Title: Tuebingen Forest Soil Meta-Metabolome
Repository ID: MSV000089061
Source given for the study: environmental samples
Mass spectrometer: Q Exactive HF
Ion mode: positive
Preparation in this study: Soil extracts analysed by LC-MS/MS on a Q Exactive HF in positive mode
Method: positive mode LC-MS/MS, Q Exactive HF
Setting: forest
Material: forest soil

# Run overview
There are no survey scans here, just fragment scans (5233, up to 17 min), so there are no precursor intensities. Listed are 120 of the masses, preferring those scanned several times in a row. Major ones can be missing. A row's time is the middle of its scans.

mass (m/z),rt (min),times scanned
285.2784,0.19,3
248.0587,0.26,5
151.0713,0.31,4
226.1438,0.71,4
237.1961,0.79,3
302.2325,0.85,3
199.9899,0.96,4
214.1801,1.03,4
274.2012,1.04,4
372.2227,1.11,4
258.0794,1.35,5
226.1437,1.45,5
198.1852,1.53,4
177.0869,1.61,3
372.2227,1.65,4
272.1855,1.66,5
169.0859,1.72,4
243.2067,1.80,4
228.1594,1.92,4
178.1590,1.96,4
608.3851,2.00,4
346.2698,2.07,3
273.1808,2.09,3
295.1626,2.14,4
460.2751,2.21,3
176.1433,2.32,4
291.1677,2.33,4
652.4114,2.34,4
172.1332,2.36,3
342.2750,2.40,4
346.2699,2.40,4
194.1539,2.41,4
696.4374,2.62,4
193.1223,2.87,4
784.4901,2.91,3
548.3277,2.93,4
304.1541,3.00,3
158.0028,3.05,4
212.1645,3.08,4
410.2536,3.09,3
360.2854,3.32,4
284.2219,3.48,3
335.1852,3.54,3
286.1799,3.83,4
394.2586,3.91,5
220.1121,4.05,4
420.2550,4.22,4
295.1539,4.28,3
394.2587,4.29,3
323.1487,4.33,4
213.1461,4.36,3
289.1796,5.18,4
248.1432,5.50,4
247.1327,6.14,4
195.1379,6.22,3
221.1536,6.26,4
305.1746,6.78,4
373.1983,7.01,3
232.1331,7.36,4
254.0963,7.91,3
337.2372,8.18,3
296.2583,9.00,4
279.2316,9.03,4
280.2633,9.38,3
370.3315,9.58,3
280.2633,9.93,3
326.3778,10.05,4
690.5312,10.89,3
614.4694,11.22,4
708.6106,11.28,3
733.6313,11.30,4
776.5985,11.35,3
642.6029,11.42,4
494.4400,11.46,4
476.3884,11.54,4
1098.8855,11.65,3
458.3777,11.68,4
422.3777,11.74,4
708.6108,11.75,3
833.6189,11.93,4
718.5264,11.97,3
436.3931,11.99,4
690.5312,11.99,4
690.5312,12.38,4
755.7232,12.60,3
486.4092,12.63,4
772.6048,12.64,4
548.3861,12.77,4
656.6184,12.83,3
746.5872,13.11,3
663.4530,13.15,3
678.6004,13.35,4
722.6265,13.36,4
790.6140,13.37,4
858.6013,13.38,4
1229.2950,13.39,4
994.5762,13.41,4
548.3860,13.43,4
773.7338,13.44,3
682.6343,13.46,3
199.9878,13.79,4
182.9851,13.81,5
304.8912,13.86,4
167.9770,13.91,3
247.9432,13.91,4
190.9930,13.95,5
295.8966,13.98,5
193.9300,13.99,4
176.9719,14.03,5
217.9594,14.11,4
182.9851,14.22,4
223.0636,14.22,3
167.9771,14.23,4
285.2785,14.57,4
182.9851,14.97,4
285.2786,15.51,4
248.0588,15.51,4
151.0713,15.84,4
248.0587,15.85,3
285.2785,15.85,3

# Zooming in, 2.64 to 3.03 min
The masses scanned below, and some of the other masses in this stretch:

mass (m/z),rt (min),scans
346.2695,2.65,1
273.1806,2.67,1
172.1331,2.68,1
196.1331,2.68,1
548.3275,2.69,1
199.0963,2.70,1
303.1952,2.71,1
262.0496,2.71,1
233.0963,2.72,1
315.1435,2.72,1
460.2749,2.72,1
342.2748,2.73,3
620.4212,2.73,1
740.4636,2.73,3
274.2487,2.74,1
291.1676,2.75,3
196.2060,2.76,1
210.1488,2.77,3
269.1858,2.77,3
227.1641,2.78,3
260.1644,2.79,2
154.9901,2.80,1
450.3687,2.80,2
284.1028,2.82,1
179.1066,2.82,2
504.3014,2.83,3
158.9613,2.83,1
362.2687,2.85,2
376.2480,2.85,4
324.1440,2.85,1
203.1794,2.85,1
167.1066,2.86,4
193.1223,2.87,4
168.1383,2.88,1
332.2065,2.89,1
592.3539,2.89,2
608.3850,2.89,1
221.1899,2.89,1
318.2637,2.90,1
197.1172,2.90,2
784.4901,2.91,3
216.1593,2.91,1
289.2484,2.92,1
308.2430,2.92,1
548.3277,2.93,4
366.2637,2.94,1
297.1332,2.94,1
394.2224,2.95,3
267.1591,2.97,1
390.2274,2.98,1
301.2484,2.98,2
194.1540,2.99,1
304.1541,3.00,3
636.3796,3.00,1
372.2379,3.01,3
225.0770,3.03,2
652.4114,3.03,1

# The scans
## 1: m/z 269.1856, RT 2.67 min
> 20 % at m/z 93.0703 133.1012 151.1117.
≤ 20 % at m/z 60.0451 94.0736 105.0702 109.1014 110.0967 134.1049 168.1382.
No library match. Tentative formulas, best first: C14H25N2O3+, score 0.59. If right, neutral C14H24N2O3, [M+H]+. Assuming C14H25N2O3+: assigned product ions: 168.1382 C10H18NO+, 151.1117 C10H15O+, 110.0967 C7H12N+, 109.1014 C8H13+, 105.0702 C8H9+, 93.0703 C7H9+, 60.0451 C2H6NO+.

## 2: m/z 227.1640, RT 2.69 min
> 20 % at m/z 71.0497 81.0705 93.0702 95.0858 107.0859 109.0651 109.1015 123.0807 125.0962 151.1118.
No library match. No formula scored well. Low-mass fragments fit 151.1118 C10H15O+, 125.0962 C8H13O+, 123.0807 C8H11O+, 109.1015 C8H13+, 109.0651 C7H9O+, 107.0859 C8H11+, 95.0858 C7H11+, 93.0702 C7H9+, 81.0705 C6H9+, 71.0497 C4H7O+.

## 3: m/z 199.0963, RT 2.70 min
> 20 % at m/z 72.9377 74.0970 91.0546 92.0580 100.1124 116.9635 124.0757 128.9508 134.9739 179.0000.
Ion formula C10H15O4+; adduct and structure open. Some main peaks are unassigned, so the spectrum may be mixed.

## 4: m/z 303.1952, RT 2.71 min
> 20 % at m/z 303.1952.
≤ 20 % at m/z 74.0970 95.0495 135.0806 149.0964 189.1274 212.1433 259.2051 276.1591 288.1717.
Ion formula probably C19H27O3+.

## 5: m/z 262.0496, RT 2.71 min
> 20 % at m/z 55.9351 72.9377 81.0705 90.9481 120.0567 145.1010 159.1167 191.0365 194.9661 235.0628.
Reads as iron adduct ion (FeC9H18O5+). Confidence 0.71.

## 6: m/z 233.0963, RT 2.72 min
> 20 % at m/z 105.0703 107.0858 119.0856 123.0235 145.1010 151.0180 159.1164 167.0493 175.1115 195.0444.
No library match. No formula scored well. Low-mass fragments fit 107.0858 C8H11+.

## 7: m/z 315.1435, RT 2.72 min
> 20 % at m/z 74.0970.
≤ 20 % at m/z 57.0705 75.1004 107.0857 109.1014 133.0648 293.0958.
C15H23O7+; most likely C15H22O7 as [M+H]+. No structure assigned. Some main peaks are unassigned, so the spectrum may be mixed.

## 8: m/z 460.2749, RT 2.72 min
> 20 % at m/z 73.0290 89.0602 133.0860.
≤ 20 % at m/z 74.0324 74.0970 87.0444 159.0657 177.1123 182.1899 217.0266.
C19H42NO11+; most likely C19H38O11 as [M+NH4]+. No structure assigned. Confidence 0.94.
Peak assignments:
  73.0290 C3H5O2+
  87.0444 C4H7O2+
  89.0602 C4H9O2+
  177.1123 C8H17O4+
  182.1899 C12H24N+
Ranked candidates for C19H38O11 [M+NH4]+:
  21% O=COCCOCCOCCOCCOCCOCCOCCOCCOCCO (in silico)
  79% other

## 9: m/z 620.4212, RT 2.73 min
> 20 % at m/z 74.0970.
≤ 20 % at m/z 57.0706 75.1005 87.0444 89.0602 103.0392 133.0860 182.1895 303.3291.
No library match. No formula scored well. Low-mass fragments fit 103.0392 C4H7O3+, 89.0602 C4H9O2+, 74.0970 C4H12N+.

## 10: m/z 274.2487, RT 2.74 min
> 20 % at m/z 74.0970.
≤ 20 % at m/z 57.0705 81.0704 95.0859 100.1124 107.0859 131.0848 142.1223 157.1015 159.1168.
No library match. Tentative formulas, best first: C14H32N3O2+, score 0.32. Low-mass fragments fit 100.1124 C6H14N+, 74.0970 C4H12N+.

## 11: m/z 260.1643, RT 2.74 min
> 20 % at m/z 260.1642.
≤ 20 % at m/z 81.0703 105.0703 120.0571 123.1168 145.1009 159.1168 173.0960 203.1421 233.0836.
Ion formula C16H22NO2+; adduct and structure open. Confidence 0.90.
Peak assignments:
  81.0703 C6H9+
  105.0703 C8H9+
  120.0571 C8H8O+•
  123.1168 C9H15+
  173.0960 C12H13O+
  260.1642 C16H22NO2+ precursor

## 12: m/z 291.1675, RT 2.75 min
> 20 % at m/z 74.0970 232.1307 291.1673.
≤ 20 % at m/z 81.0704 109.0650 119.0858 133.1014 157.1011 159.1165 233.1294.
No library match. No formula scored well. Low-mass fragments fit 119.0858 C9H11+, 109.0650 C7H9O+, 81.0704 C6H9+, 74.0970 C4H12N+.

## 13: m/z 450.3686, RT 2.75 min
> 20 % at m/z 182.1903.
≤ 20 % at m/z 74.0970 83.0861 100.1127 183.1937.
Ion formula probably C26H48N3O3+. This scan alone may not settle the call. Confidence 0.79.
Peak assignments:
  74.0970 C4H12N+
  100.1127 C6H14N+
  182.1903 C12H24N+

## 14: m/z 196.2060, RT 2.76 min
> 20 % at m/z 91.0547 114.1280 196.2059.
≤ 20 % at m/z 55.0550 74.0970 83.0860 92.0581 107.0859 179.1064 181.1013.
Ion formula probably C13H26N+.

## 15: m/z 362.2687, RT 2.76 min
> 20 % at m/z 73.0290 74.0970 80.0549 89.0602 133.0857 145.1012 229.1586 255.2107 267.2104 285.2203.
Ion formula C22H36NO3+; adduct and structure open. This scan alone may not settle the call. Confidence 0.96.
Peak assignments:
  73.0290 C3H5O2+
  229.1586 C16H21O+
  255.2107 C19H27+
  267.2104 C20H27+

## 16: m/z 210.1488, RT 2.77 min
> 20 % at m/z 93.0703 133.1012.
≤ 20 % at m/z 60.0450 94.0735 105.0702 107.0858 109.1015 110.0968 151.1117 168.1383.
Ion formula C12H20NO2+; adduct and structure open. Confidence 0.96.
Peak assignments:
  60.0450 C2H6NO+
  93.0703 C7H9+
  105.0702 C8H9+
  107.0858 C8H11+
  109.1015 C8H13+
  110.0968 C7H12N+
  151.1117 C10H15O+
  168.1383 C10H18NO+

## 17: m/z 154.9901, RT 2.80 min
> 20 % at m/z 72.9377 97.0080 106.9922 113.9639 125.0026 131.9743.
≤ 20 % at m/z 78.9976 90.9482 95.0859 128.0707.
Reads as iron adduct ion (FeC4H7N2O+). Confidence 0.90.

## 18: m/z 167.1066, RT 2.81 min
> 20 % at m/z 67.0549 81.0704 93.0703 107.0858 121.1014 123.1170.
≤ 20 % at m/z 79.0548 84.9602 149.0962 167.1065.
C10H15O2+; most likely C10H14O2 as [M+H]+. No structure assigned. Confidence 0.92.
Peak assignments:
  67.0549 C5H7+
  79.0548 C6H7+
  81.0704 C6H9+
  93.0703 C7H9+
  107.0858 C8H11+
  123.1170 C9H15+
  149.0962 C10H13O+
  167.1065 C10H15O2+ precursor

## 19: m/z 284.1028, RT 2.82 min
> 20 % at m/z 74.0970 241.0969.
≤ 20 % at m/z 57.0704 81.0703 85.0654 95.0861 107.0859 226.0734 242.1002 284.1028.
Ion formula probably C15H14N3O3+. Confidence 0.60.
Peak assignments:
  85.0654 C5H9O+
  241.0969 C14H13N2O2+
  284.1028 C15H14N3O3+ precursor

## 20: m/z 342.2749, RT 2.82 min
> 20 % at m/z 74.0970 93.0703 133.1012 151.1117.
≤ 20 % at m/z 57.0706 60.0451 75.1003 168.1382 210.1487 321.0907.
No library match. Tentative formulas, best first: C18H36N3O3+, score 0.60. If right, neutral C18H35N3O3, [M+H]+. Assuming C18H36N3O3+: fragment formulas: 210.1487 C12H20NO2+, 168.1382 C10H18NO+, 151.1117 C10H15O+, 93.0703 C7H9+, 74.0970 C4H12N+, 57.0706 C4H9+.

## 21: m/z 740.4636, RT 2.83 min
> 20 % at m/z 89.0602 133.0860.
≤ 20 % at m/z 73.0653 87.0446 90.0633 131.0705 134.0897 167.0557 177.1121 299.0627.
Likely HO-PEG16-OH, OCCOCCOCCOCCOCCOCCOCCOCCOCCOCCOCCOCCOCCOCCOCCOCCO (C32H66O17, [M+NH4]+). Confidence 0.84.
Peak assignments:
  87.0446 C4H7O2+
  89.0602 C4H9O2+
  177.1121 C8H17O4+
Ranked candidates for C32H66O17 [M+NH4]+:
  84% HO-PEG16-OH, OCCOCCOCCOCCOCCOCCOCCOCCOCCOCCOCCOCCOCCOCCOCCOCCO
  16% other

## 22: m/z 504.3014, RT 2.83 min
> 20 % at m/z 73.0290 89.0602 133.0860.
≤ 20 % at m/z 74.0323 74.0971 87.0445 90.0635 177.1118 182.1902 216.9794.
C21H46NO12+; most likely C21H42O12 as [M+NH4]+. No structure assigned. Confidence 0.91. Class: Carboxylic acids and derivatives.
Peak assignments:
  73.0290 C3H5O2+
  87.0445 C4H7O2+
  89.0602 C4H9O2+
  177.1118 C8H17O4+
  182.1902 C12H24N+

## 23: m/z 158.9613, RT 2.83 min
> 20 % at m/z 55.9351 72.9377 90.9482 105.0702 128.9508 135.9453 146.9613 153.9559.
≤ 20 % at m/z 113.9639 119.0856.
Reads as salt cluster ion. Confidence 0.80.

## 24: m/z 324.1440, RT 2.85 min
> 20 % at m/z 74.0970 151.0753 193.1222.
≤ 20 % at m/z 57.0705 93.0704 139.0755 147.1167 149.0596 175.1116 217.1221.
Ion formula C16H22NO6+; adduct and structure open. Confidence 0.99.
Peak assignments:
  57.0705 C4H9+
  93.0704 C7H9+
  139.0755 C8H11O2+
  149.0596 C9H9O2+
  151.0753 C9H11O2+
  175.1116 C12H15O+
  193.1222 C12H17O2+
  217.1221 C14H17O2+

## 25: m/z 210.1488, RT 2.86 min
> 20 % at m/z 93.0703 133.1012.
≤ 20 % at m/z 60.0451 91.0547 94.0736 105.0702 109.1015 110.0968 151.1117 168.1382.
Ion formula C12H20NO2+; adduct and structure open. Confidence 0.96.
Peak assignments:
  60.0451 C2H6NO+
  91.0547 C7H7+
  93.0703 C7H9+
  105.0702 C8H9+
  109.1015 C8H13+
  110.0968 C7H12N+
  151.1117 C10H15O+
  168.1382 C10H18NO+

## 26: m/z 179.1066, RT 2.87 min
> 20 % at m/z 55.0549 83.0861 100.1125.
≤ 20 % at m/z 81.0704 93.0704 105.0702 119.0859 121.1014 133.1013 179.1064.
Ion formula C11H15O2+; adduct and structure open. Confidence 0.99.
Peak assignments:
  55.0549 C4H7+
  81.0704 C6H9+
  83.0861 C6H11+
  93.0704 C7H9+
  105.0702 C8H9+
  119.0859 C9H11+
  179.1064 C11H15O2+ precursor

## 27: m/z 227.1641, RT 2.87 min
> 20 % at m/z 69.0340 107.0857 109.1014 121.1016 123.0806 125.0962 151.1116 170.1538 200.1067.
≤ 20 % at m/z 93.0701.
C13H23O3+; most likely C13H22O3 as [M+H]+. No structure assigned. Confidence 0.99.
Peak assignments:
  69.0340 C4H5O+
  93.0701 C7H9+
  107.0857 C8H11+
  109.1014 C8H13+
  123.0806 C8H11O+
  125.0962 C8H13O+
  151.1116 C10H15O+
Ranked candidates for C13H22O3 [M+H]+:
  35% CC1=CC(O)CC(C)(C)C1(O)C=CC(C)O
  65% other

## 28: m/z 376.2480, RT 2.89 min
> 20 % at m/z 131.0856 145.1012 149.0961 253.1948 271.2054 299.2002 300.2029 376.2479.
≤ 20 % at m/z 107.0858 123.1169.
Ion formula C22H34NO4+; adduct and structure open. Confidence 1.00.
Peak assignments:
  107.0858 C8H11+
  123.1169 C9H15+
  149.0961 C10H13O+
  253.1948 C19H25+
  271.2054 C19H27O+
  299.2002 C20H27O2+
  376.2479 C22H34NO4+ precursor

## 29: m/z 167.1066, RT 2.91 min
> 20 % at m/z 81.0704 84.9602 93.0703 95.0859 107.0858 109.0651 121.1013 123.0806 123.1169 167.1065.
Ion formula C10H15O2+; adduct and structure open. Confidence 1.00.
Peak assignments:
  81.0704 C6H9+
  93.0703 C7H9+
  95.0859 C7H11+
  107.0858 C8H11+
  109.0651 C7H9O+
  123.0806 C8H11O+
  123.1169 C9H15+
  167.1065 C10H15O2+ precursor

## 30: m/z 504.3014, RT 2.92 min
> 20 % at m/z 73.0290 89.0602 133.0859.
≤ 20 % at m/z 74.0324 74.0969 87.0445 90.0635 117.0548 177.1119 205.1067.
C21H46NO12+; most likely C21H42O12 as [M+NH4]+. No structure assigned. Confidence 0.93.
Peak assignments:
  73.0290 C3H5O2+
  87.0445 C4H7O2+
  89.0602 C4H9O2+
  177.1119 C8H17O4+

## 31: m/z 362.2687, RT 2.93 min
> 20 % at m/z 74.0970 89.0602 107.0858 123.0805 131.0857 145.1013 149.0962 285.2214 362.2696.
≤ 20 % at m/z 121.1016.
Ion formula C22H36NO3+; adduct and structure open. Confidence 1.00.
Peak assignments:
  74.0970 C4H12N+
  107.0858 C8H11+
  123.0805 C8H11O+
  149.0962 C10H13O+
  285.2214 C20H29O+
  362.2696 C22H36NO3+ precursor

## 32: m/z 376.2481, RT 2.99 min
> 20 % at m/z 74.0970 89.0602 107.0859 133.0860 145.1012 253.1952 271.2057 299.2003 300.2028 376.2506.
Ion formula C22H34NO4+; adduct and structure open. Confidence 1.00.
Peak assignments:
  107.0859 C8H11+
  253.1952 C19H25+
  271.2057 C19H27O+
  299.2003 C20H27O2+
  376.2506 C22H34NO4+ precursor

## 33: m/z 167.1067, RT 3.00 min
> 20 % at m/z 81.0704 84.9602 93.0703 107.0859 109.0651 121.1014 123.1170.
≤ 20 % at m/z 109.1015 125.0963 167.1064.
Ion formula C10H15O2+; adduct and structure open. Confidence 1.00.
Peak assignments:
  81.0704 C6H9+
  93.0703 C7H9+
  107.0859 C8H11+
  109.0651 C7H9O+
  109.1015 C8H13+
  123.1170 C9H15+
  125.0963 C8H13O+
  167.1064 C10H15O2+ precursor

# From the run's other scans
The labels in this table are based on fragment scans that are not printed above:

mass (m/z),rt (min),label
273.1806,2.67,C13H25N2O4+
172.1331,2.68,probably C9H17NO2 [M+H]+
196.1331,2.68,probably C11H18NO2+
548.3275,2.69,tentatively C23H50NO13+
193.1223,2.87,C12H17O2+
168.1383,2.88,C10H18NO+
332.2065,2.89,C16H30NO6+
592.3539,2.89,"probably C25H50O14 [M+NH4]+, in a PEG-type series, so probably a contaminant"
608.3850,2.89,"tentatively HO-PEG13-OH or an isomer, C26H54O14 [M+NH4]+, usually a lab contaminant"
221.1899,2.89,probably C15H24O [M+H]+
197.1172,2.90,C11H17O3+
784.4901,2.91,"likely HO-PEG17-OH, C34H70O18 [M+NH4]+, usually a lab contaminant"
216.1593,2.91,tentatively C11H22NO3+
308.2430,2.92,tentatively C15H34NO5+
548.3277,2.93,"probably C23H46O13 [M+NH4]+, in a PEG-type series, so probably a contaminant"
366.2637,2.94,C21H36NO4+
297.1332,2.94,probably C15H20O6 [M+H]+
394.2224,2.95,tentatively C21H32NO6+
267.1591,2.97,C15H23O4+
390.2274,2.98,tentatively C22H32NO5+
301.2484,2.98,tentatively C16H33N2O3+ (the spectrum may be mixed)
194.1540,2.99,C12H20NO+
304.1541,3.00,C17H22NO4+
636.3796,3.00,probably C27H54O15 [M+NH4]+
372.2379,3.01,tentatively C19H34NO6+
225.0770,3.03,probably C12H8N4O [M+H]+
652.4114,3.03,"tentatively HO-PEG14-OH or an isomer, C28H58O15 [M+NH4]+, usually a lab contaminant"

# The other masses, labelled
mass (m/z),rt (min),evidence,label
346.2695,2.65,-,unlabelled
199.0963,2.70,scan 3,probably C10H15O4+ (the spectrum may be mixed)
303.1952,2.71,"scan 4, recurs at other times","tentatively C19H27O3+ (perhaps background, or a peak's tail)"
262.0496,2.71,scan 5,probably an iron adduct ion
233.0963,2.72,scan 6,unlabelled
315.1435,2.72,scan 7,probably C15H22O7 [M+H]+ (the spectrum may be mixed)
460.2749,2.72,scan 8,"probably C19H38O11 [M+NH4]+, in a PEG-type series, so probably a contaminant"
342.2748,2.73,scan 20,unlabelled
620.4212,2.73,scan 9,unlabelled
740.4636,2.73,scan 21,"likely HO-PEG16-OH, C32H66O17 [M+NH4]+, usually a lab contaminant"
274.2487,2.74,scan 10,unlabelled
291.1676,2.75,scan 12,unlabelled
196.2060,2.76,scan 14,tentatively C13H26N+
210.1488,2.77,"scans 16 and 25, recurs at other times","C12H20NO2+ (perhaps background, or a peak's tail)"
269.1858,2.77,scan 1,unlabelled
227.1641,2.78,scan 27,probably C13H22O3 [M+H]+
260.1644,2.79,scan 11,C16H22NO2+
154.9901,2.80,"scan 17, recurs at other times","probably an iron adduct ion (perhaps background, or a peak's tail)"
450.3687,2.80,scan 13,tentatively C26H48N3O3+
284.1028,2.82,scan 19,tentatively C15H14N3O3+
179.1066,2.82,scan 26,C11H15O2+
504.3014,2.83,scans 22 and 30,"probably C21H42O12 [M+NH4]+, in a PEG-type series, so probably a contaminant"
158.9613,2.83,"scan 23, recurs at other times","probably a salt cluster ion (perhaps background, or a peak's tail)"
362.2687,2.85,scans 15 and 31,probably C22H36NO3+
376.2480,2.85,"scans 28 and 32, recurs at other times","C22H34NO4+ (perhaps background, or a peak's tail)"
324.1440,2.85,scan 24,C16H22NO6+
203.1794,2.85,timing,probably [M+H-H2O]+ of the molecule that gives 221.1899 (C15H24O)
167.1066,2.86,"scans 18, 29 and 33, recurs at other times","probably C10H14O2 [M+H]+ (perhaps background, or a peak's tail)"
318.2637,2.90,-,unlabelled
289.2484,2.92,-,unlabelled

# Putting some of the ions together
- At 2.89 min, 2 masses probably come from one molecule, C15H24O: 221.1899 [M+H]+ and 203.1794 [M+H-H2O]+.